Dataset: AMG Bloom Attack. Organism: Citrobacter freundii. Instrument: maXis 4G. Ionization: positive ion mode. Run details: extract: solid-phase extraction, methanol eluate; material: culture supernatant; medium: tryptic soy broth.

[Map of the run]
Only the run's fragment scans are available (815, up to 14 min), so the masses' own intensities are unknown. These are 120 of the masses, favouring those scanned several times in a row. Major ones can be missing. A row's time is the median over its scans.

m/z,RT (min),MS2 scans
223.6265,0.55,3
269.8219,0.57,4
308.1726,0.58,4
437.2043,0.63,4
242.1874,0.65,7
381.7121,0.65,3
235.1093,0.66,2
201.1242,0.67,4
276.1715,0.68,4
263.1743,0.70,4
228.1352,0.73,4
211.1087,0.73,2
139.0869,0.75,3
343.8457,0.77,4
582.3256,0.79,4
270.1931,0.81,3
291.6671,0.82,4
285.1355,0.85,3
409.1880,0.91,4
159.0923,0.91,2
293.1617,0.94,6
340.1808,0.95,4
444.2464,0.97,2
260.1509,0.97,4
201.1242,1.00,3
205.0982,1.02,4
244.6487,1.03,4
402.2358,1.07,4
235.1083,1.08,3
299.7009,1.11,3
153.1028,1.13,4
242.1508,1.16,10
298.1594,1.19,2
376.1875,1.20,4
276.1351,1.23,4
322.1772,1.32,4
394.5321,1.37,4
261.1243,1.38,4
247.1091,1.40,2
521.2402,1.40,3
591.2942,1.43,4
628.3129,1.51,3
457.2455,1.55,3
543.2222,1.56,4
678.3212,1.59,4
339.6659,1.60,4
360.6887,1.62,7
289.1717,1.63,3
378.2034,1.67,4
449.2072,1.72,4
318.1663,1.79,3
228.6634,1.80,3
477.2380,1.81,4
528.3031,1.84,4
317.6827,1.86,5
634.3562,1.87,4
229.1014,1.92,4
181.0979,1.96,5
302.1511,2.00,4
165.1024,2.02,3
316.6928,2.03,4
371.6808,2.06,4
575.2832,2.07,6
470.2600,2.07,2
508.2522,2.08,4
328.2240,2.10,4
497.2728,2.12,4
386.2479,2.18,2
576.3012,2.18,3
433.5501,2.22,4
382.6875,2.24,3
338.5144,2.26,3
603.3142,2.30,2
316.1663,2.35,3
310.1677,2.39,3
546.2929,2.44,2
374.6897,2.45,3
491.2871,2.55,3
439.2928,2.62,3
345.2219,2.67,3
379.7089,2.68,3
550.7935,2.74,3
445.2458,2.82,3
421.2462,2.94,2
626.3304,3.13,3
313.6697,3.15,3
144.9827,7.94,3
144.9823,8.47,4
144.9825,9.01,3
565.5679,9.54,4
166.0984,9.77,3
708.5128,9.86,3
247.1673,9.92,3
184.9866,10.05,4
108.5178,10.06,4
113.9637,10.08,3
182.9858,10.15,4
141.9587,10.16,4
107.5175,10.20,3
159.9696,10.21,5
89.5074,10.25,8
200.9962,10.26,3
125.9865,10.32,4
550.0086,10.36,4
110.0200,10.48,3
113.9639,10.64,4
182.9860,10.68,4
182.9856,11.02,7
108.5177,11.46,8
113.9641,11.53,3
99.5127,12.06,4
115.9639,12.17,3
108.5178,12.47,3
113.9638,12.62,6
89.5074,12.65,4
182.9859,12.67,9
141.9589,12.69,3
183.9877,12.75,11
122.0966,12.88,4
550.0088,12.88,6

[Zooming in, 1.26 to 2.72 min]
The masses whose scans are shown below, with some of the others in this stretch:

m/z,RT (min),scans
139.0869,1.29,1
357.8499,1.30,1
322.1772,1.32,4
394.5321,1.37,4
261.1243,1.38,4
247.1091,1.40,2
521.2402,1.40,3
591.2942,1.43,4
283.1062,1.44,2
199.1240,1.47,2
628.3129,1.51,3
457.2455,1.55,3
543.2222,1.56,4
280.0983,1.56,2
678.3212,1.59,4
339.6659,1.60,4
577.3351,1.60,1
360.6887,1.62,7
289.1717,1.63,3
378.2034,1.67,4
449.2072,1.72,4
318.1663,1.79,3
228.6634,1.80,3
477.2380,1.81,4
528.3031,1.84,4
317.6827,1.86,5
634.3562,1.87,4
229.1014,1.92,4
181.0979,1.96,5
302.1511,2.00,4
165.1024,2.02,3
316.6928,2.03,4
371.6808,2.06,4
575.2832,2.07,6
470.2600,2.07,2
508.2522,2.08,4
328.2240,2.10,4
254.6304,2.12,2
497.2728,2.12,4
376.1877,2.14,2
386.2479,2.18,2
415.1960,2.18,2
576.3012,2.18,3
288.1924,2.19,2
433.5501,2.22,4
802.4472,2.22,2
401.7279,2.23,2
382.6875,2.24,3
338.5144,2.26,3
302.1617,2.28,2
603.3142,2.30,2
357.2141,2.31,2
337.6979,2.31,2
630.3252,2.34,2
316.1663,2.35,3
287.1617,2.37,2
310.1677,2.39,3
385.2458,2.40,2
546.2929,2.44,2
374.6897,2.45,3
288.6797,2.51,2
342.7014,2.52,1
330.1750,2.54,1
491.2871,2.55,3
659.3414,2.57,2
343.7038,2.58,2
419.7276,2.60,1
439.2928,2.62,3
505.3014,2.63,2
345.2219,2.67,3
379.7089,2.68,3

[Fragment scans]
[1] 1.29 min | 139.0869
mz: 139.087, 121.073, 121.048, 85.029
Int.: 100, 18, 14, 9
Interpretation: Best ion formula, uncertain: C7H11N2O+.

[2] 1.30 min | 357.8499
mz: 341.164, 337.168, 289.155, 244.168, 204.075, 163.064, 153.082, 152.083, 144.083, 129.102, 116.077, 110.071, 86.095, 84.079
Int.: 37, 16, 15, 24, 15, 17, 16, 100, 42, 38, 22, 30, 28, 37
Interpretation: Low-mass fragments fit 86.095 C5H12N+, 84.079 C5H10N+. No confident formula. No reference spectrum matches.

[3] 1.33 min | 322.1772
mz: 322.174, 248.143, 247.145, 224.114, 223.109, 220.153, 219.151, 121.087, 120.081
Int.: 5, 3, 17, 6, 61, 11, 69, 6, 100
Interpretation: Likely Val-Phe-Gly, CC(C)C(N)C(=O)NC(Cc1ccccc1)C(=O)NCC(=O)O or a close isomer (C16H23N3O4, [M+H]+). Confidence 0.79. Class: Polypeptides.
Annotated peaks: 322.174: C16H24N3O4+ precursor; 247.145: C14H19N2O2+; 223.109: C11H15N2O3+; 219.151: C13H19N2O+; 120.081: C8H10N+

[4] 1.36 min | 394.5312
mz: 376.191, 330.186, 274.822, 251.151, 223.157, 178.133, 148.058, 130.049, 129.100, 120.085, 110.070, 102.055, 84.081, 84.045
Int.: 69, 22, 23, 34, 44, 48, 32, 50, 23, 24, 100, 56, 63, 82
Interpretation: Low-mass fragments fit 102.055 C4H8NO2+, 84.081 C5H10N+, 84.045 C4H6NO+. No confident formula. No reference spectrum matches.

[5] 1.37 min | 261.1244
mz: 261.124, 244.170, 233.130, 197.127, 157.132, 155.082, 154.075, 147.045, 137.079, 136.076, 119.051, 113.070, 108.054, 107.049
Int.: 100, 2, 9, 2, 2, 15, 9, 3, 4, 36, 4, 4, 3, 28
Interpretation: C14H16N2O3, [M+H]+: cyclo(tyrosyl-prolyl) or an isomer (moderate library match). O=C1C(Cc2ccc(O)cc2)N=C(O)C2CCCN12.
Annotated peaks: 261.124: C14H17N2O3+ precursor; 233.130: C13H17N2O2+; 155.082: C7H11N2O2+; 147.045: C9H7O2+; 136.076: C8H10NO+; 113.070: C5H9N2O+; 107.049: C7H7O+

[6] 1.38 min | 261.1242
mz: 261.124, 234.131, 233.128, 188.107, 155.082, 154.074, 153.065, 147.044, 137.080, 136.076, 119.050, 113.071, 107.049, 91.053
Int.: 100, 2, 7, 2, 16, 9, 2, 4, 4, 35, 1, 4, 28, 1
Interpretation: [M+H]+ of C14H16N2O3. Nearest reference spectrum cyclo(tyrosyl-prolyl), C1CCC2C(O)=NC(Cc3ccc(O)cc3)C(=O)N12; the fit is partial, so an isomer is as likely.
Annotated peaks: 261.124: C14H17N2O3+ precursor; 233.128: C13H17N2O2+; 188.107: C12H14NO+; 155.082: C7H11N2O2+; 153.065: C7H9N2O2+; 147.044: C9H7O2+; 136.076: C8H10NO+; 119.050: C8H7O+; 113.071: C5H9N2O+; 107.049: C7H7O+; 91.053: C7H7+

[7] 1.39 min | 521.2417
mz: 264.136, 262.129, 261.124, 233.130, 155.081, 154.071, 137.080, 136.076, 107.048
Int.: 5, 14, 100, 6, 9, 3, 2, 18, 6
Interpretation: Comes out with scan 5, and together they fit one molecule, C14H16N2O3, as [M+H]+ there and [2M+H]+ here. That would make the ion C28H33N4O6+.
Annotated peaks: 155.081: C7H11N2O2+; 136.076: C8H10NO+; 107.048: C7H7O+

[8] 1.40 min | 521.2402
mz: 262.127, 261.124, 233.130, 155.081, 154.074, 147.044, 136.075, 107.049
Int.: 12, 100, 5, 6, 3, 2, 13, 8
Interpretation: Comes out with scan 5, and the two masses fit one molecule, C14H16N2O3, as [M+H]+ there and [2M+H]+ here. The ion is then C28H33N4O6+.
Annotated peaks: 233.130: C18H17+; 155.081: C7H11N2O2+; 136.075: C8H10NO+; 107.049: C7H7O+

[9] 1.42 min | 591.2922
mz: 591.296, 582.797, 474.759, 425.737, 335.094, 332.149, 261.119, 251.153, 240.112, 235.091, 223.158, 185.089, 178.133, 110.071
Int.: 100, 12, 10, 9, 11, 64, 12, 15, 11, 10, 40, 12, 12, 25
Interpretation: No confident formula. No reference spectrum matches.

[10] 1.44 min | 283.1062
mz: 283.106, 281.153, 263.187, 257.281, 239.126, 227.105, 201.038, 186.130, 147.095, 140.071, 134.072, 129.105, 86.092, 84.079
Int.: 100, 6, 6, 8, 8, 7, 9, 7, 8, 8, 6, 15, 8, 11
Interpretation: Comes out with scan 5, and the two masses fit one molecule, C14H16N2O3, as [M+H]+ there and [M+Na]+ here. So this ion is probably C14H16N2NaO3+.

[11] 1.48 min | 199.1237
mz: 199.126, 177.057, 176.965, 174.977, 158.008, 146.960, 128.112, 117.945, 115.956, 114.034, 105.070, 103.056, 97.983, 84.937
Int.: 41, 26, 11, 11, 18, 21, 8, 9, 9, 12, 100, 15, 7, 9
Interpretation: Ion C13H15N2+, likely [M+H]+ of C13H14N2; structure open. This scan alone may not settle the call. Confidence 0.78.
Annotated peaks: 105.070: C8H9+; 103.056: C8H7+

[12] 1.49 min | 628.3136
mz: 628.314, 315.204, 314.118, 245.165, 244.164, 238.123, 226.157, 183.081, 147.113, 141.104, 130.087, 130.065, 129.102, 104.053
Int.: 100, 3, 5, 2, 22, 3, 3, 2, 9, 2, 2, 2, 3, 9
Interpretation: Ion C27H46N7O8S+, likely [M+H]+ of C27H45N7O8S; structure open. Confidence 0.94. Class: Polypeptides.
Possible structures for C27H45N7O8S [M+H]+ (probability): 0.20 CSCCC(NC(=O)C(C)NC(=O)C1CCC(=O)N1)C(=O)NC(C)C(=O)N1CCCC1C(=O)NC(CCCCN)C(=O)O (in silico); 0.80 not listed
Annotated peaks: 628.314: C27H46N7O8S+ precursor; 244.164: C11H22N3O3+; 226.157: C16H20N+; 147.113: C6H15N2O2+; 130.087: C6H12NO2+; 130.065: C9H8N+; 129.102: C6H13N2O+; 104.053: C4H10NS+

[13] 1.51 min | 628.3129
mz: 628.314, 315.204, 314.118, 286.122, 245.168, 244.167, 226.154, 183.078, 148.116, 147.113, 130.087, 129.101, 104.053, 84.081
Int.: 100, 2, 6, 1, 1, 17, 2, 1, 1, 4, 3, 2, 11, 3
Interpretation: Ion C27H46N7O8S+, likely [M+H]+ of C27H45N7O8S; structure open. Confidence 0.95.
Possible structures for C27H45N7O8S [M+H]+ (probability): 0.20 CSCCC(NC(=O)C(C)NC(=O)C1CCC(=O)N1)C(=O)NC(C)C(=O)N1CCCC1C(=O)NC(CCCCN)C(=O)O (in silico); 0.80 not listed
Annotated peaks: 628.314: C27H46N7O8S+ precursor; 226.154: C11H20N3O2+; 147.113: C6H15N2O2+; 130.087: C6H12NO2+; 104.053: C4H10NS+; 84.081: C5H10N+

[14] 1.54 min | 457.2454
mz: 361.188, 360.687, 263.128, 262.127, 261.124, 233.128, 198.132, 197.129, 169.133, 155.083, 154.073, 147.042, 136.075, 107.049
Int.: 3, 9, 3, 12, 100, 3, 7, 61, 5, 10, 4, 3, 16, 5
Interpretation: Tentatively Mabetailiamide, CC(C)C1NC(=O)C2CCCN2C(=O)C(Cc2ccc(O)cc2)NC(=O)C2CCCN2C1=O or a related isomer (C24H32N4O5, [M+H]+). Confidence 0.59.
Annotated peaks: 197.129: C10H17N2O2+; 169.133: C9H17N2O+; 155.083: C7H11N2O2+; 136.075: C8H10NO+; 107.049: C7H7O+

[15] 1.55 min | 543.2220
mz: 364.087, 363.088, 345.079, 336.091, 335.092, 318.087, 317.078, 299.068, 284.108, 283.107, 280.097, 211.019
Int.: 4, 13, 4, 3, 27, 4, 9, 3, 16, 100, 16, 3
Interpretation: The ion is C28H32N4NaO6+. Confidence 0.98. Class: Carboxylic acids and derivatives.
Annotated peaks: 363.088: C21H15O6+; 280.097: C17H14NO3+

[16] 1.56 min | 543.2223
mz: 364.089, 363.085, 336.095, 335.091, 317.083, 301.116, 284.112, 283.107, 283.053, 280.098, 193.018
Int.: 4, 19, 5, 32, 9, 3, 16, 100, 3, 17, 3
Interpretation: The ion is C28H32N4NaO6+. Confidence 0.98.
Annotated peaks: 280.098: C17H14NO3+

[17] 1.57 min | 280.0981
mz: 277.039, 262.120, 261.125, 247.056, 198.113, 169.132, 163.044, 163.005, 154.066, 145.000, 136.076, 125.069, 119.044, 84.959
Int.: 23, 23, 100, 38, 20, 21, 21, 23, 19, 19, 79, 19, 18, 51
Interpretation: No confident formula. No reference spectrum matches.

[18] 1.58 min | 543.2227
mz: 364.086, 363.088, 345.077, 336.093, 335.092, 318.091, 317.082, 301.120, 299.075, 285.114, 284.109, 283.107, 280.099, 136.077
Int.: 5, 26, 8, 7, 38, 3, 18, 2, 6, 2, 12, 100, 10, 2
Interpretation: The ion is C28H32N4NaO6+. Confidence 0.98. Class: Carboxylic acids and derivatives.
Annotated peaks: 364.086: C17H15N3NaO5+; 363.088: C21H15O6+

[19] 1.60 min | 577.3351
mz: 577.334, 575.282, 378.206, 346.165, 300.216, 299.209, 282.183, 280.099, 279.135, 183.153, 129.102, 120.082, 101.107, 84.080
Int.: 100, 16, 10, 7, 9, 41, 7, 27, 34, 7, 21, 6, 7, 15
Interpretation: Ion C28H45N6O7+, likely [M+H]+ of C28H44N6O7; structure open. Confidence 0.75.
Annotated peaks: 577.334: C28H45N6O7+ precursor; 346.165: C19H24NO5+; 129.102: C6H13N2O+; 120.082: C8H10N+; 101.107: C5H13N2+; 84.080: C5H10N+

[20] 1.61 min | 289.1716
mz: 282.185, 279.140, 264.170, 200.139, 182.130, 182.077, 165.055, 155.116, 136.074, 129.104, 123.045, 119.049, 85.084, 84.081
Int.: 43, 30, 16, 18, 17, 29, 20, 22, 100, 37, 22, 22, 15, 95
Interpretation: Low-mass fragments fit 84.081 C5H10N+. No confident formula. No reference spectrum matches.

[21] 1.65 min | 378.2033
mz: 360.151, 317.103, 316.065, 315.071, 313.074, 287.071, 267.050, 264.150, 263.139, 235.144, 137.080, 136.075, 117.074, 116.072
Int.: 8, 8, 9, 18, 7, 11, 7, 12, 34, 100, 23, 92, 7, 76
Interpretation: Best ion formula, uncertain: C19H28N3O5+. Confidence 0.58. Class: Carboxylic acids and derivatives.
Possible structures for C19H27N3O5 [M+H]+ (probability): 0.20 Val-Tyr-Pro, CC(C)C(N)C(=O)NC(Cc1ccc(O)cc1)C(=O)N1CCCC1C(=O)O; 0.15 Tyr-Val-Pro, CC(C)C(NC(=O)C(N)Cc1ccc(O)cc1)C(=O)N1CCCC1C(=O)O; 0.65 not listed
Annotated peaks: 264.150: C17H18N3+; 263.139: C14H19N2O3+; 235.144: C13H19N2O2+; 136.075: C8H10NO+

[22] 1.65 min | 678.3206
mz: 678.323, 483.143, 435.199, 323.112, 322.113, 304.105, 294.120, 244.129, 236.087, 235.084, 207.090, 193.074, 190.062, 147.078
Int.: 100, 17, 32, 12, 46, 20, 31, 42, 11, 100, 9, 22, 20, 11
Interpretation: Best ion formula, uncertain: C29H44N9O10+. Confidence 0.84.
Annotated peaks: 678.323: C29H44N9O10+ precursor; 483.143: C18H23N6O10+; 207.090: C14H11N2+; 193.074: C13H9N2+; 147.078: C5H11N2O3+

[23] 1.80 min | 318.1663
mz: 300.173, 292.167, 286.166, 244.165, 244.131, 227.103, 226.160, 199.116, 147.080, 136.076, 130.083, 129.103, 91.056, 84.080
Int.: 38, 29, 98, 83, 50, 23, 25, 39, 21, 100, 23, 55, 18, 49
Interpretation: The ion is C13H24N3O6+. May be an in-source fragment. Confidence 0.91.
Annotated peaks: 244.165: C11H22N3O3+; 227.103: C10H15N2O4+; 147.080: C10H11O+; 136.076: C8H10NO+; 129.103: C6H13N2O+; 84.080: C5H10N+

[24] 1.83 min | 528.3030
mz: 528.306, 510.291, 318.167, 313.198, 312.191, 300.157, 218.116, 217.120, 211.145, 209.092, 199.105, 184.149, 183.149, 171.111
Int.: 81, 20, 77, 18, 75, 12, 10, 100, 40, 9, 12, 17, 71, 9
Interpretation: Ion C24H42N5O8+, likely [M+H]+ of C24H41N5O8; structure open. Confidence 0.94. Class: Polypeptides.
Possible structures for C24H41N5O8 [M+H]+ (probability): 0.13 CC(C)CC(NC(=O)C1CCCN1)C(=O)NC(C(=O)N1CCCC1C(=O)NC(C(=O)O)C(C)O)C(C)O (in silico); 0.05 CCC(C)C(NC(=O)C1CCCN1)C(=O)NC(C(=O)N1CCCC1C(=O)NC(C(=O)O)C(C)O)C(C)O (in silico); 0.82 not listed
Annotated peaks: 528.306: C24H42N5O8+ precursor; 510.291: C24H40N5O7+; 312.191: C15H26N3O4+; 300.157: C13H22N3O5+; 218.116: C13H16NO2+; 211.145: C11H19N2O2+; 209.092: C10H13N2O3+; 199.105: C4H15N4O5+; 183.149: C10H19N2O+

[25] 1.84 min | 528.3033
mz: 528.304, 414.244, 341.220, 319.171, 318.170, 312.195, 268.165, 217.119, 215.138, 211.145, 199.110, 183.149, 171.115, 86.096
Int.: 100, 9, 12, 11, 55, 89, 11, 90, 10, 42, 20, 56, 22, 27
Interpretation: Ion C24H42N5O8+, likely [M+H]+ of C24H41N5O8; structure open. Confidence 0.95.
Possible structures for C24H41N5O8 [M+H]+ (probability): 0.13 CC(C)CC(NC(=O)C1CCCN1)C(=O)NC(C(=O)N1CCCC1C(=O)NC(C(=O)O)C(C)O)C(C)O (in silico); 0.05 CCC(C)C(NC(=O)C1CCCN1)C(=O)NC(C(=O)N1CCCC1C(=O)NC(C(=O)O)C(C)O)C(C)O (in silico); 0.82 not listed
Annotated peaks: 528.304: C24H42N5O8+ precursor; 414.244: C21H36NO7+; 318.170: C18H24NO4+; 268.165: C13H22N3O3+; 217.119: C9H17N2O4+; 215.138: C10H19N2O3+; 211.145: C11H19N2O2+; 183.149: C10H19N2O+; 171.115: C13H15+; 86.096: C5H12N+

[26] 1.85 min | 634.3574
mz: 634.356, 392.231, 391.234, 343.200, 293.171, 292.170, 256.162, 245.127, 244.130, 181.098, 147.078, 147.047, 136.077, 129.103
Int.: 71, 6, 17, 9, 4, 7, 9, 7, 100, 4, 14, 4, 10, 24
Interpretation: Ion C30H48N7O8+, likely [M+H]+ of C30H47N7O8; structure open. Confidence 0.95.
Possible structures for C30H47N7O8 [M+H]+ (probability): 0.21 CC(C)C(NC(=O)C(CCCCN)NC(=O)C(N)Cc1ccc(O)cc1)C(=O)N1CCCC1C(=O)NC(CCC(N)=O)C(=O)O (in silico); 0.04 CC(C)C(NC(=O)C(Cc1ccc(O)cc1)NC(=O)C(N)CCCCN)C(=O)N1CCCC1C(=O)NC(CCC(N)=O)C(=O)O (in silico); 0.75 not listed
Annotated peaks: 634.356: C30H48N7O8+ precursor; 245.127: C14H17N2O2+; 181.098: C9H13N2O2+; 129.103: C6H13N2O+

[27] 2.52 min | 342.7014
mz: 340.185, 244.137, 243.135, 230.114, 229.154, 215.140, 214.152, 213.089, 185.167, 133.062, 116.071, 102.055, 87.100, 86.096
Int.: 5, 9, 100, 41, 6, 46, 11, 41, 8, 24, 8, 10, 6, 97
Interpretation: Low-mass fragments fit 116.071 C5H10NO2+, 102.055 C4H8NO2+, 86.096 C5H12N+. No confident formula. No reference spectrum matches.

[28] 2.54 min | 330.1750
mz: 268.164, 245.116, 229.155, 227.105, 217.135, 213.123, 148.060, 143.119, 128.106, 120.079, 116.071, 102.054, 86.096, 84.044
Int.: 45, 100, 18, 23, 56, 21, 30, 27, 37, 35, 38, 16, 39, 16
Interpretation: Low-mass fragments fit 143.119 C7H15N2O+, 116.071 C5H10NO2+, 102.054 C4H8NO2+, 86.096 C5H12N+. No confident formula. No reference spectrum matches.

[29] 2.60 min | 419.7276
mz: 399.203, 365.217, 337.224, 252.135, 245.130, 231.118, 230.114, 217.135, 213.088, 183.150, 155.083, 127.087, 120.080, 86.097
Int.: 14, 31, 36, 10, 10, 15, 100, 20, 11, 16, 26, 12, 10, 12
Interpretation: Low-mass fragments fit 86.097 C5H12N+. No confident formula. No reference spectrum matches.

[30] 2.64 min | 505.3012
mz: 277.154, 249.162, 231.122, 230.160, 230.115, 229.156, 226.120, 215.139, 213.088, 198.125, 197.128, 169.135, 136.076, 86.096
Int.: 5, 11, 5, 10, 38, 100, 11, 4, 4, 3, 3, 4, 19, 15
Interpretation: Ion C26H41N4O6+, likely [M+H]+ of C26H40N4O6; structure open. Confidence 0.88.
Annotated peaks: 277.154: C15H21N2O3+; 249.162: C19H21+; 229.156: C11H21N2O3+; 213.088: C9H13N2O4+; 136.076: C8H10NO+; 86.096: C5H12N+

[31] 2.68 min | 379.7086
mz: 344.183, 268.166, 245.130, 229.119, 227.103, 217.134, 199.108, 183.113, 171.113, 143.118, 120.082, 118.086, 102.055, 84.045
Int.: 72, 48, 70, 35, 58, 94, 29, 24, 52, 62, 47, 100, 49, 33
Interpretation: Low-mass fragments fit 118.086 C5H12NO2+, 102.055 C4H8NO2+, 84.045 C4H6NO+. No confident formula. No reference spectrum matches.

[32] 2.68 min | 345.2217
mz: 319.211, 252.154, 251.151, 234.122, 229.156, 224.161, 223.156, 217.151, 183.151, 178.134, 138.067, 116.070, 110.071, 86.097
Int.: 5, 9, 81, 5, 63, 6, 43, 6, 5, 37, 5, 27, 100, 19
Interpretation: Probably not a sample metabolite as such: magnesium adduct ion, MgC13H34N2O5Na+. Confidence 0.51.

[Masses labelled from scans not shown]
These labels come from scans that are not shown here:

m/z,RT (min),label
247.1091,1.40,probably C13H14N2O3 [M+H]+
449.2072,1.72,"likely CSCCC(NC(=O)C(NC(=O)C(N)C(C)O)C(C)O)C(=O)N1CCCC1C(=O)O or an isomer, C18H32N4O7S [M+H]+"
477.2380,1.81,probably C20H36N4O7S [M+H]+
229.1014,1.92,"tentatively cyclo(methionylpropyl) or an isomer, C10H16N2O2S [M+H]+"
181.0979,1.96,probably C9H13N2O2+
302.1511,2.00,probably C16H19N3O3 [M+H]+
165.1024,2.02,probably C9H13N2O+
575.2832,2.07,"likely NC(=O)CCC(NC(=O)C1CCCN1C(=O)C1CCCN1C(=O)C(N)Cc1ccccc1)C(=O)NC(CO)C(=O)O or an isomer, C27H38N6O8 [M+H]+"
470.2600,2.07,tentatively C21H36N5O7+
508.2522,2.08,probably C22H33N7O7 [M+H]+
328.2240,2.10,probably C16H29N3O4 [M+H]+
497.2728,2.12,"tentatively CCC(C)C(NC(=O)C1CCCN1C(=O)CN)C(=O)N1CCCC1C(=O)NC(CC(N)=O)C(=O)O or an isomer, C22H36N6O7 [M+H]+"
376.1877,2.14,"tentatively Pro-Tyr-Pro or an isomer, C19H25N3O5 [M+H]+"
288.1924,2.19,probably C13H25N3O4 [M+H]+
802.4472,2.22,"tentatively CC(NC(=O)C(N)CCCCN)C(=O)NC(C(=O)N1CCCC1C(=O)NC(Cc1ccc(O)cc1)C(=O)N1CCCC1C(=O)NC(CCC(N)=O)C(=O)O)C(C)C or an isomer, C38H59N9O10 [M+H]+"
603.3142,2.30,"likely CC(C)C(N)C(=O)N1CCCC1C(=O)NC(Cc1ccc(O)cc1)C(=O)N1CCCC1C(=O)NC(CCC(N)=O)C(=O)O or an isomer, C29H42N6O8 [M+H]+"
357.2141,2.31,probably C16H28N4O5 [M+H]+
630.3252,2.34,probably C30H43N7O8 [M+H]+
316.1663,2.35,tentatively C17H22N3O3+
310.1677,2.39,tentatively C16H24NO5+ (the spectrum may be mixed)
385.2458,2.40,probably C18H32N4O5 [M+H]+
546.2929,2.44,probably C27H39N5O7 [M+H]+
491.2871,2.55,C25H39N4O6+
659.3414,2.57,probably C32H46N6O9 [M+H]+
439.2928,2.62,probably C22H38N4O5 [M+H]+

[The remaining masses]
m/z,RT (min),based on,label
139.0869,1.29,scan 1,tentatively C7H11N2O+
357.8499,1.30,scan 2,not assigned
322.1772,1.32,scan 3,"likely Val-Phe-Gly or an isomer, C16H23N3O4 [M+H]+"
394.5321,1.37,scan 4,not assigned
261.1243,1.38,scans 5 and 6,"tentatively cyclo(tyrosyl-prolyl) or an isomer, C14H16N2O3 [M+H]+"
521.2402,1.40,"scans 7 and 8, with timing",probably [2M+H]+ of the molecule that gives 261.1243 (tentatively cyclo(tyrosyl-prolyl) or an isomer)
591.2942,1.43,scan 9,not assigned
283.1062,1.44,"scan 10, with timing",probably [M+Na]+ of the molecule that gives 261.1243 (tentatively cyclo(tyrosyl-prolyl) or an isomer)
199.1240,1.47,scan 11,probably C13H14N2 [M+H]+
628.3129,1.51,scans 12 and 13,probably C27H45N7O8S [M+H]+
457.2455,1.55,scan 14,"tentatively Mabetailiamide or an isomer, C24H32N4O5 [M+H]+"
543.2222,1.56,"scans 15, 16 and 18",C28H32N4NaO6+
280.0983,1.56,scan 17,not assigned
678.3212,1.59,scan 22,tentatively C29H44N9O10+
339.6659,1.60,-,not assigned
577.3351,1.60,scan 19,probably C28H44N6O7 [M+H]+
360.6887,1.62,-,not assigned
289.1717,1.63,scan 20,not assigned
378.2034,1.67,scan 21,tentatively C19H28N3O5+
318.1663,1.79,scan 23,probably C13H24N3O6+
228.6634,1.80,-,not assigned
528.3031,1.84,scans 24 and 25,probably C24H41N5O8 [M+H]+
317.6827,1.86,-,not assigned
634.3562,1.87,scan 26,probably C30H47N7O8 [M+H]+
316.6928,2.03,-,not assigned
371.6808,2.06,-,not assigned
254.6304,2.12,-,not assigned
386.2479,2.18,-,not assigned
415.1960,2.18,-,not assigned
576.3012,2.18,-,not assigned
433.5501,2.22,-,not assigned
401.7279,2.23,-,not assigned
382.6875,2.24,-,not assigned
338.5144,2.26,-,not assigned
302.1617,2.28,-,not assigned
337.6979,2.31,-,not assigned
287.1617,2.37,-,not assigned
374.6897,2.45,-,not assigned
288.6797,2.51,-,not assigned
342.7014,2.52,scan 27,not assigned
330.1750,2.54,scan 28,not assigned
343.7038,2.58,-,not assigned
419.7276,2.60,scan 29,not assigned
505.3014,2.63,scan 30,probably C26H40N4O6 [M+H]+
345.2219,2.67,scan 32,probably a magnesium adduct ion
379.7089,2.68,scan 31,not assigned

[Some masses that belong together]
- At 1.38 min, 3 masses probably come from one molecule, tentatively cyclo(tyrosyl-prolyl) or an isomer (C14H16N2O3): 261.1243 [M+H]+, 283.1062 [M+Na]+ and 521.2402 [2M+H]+.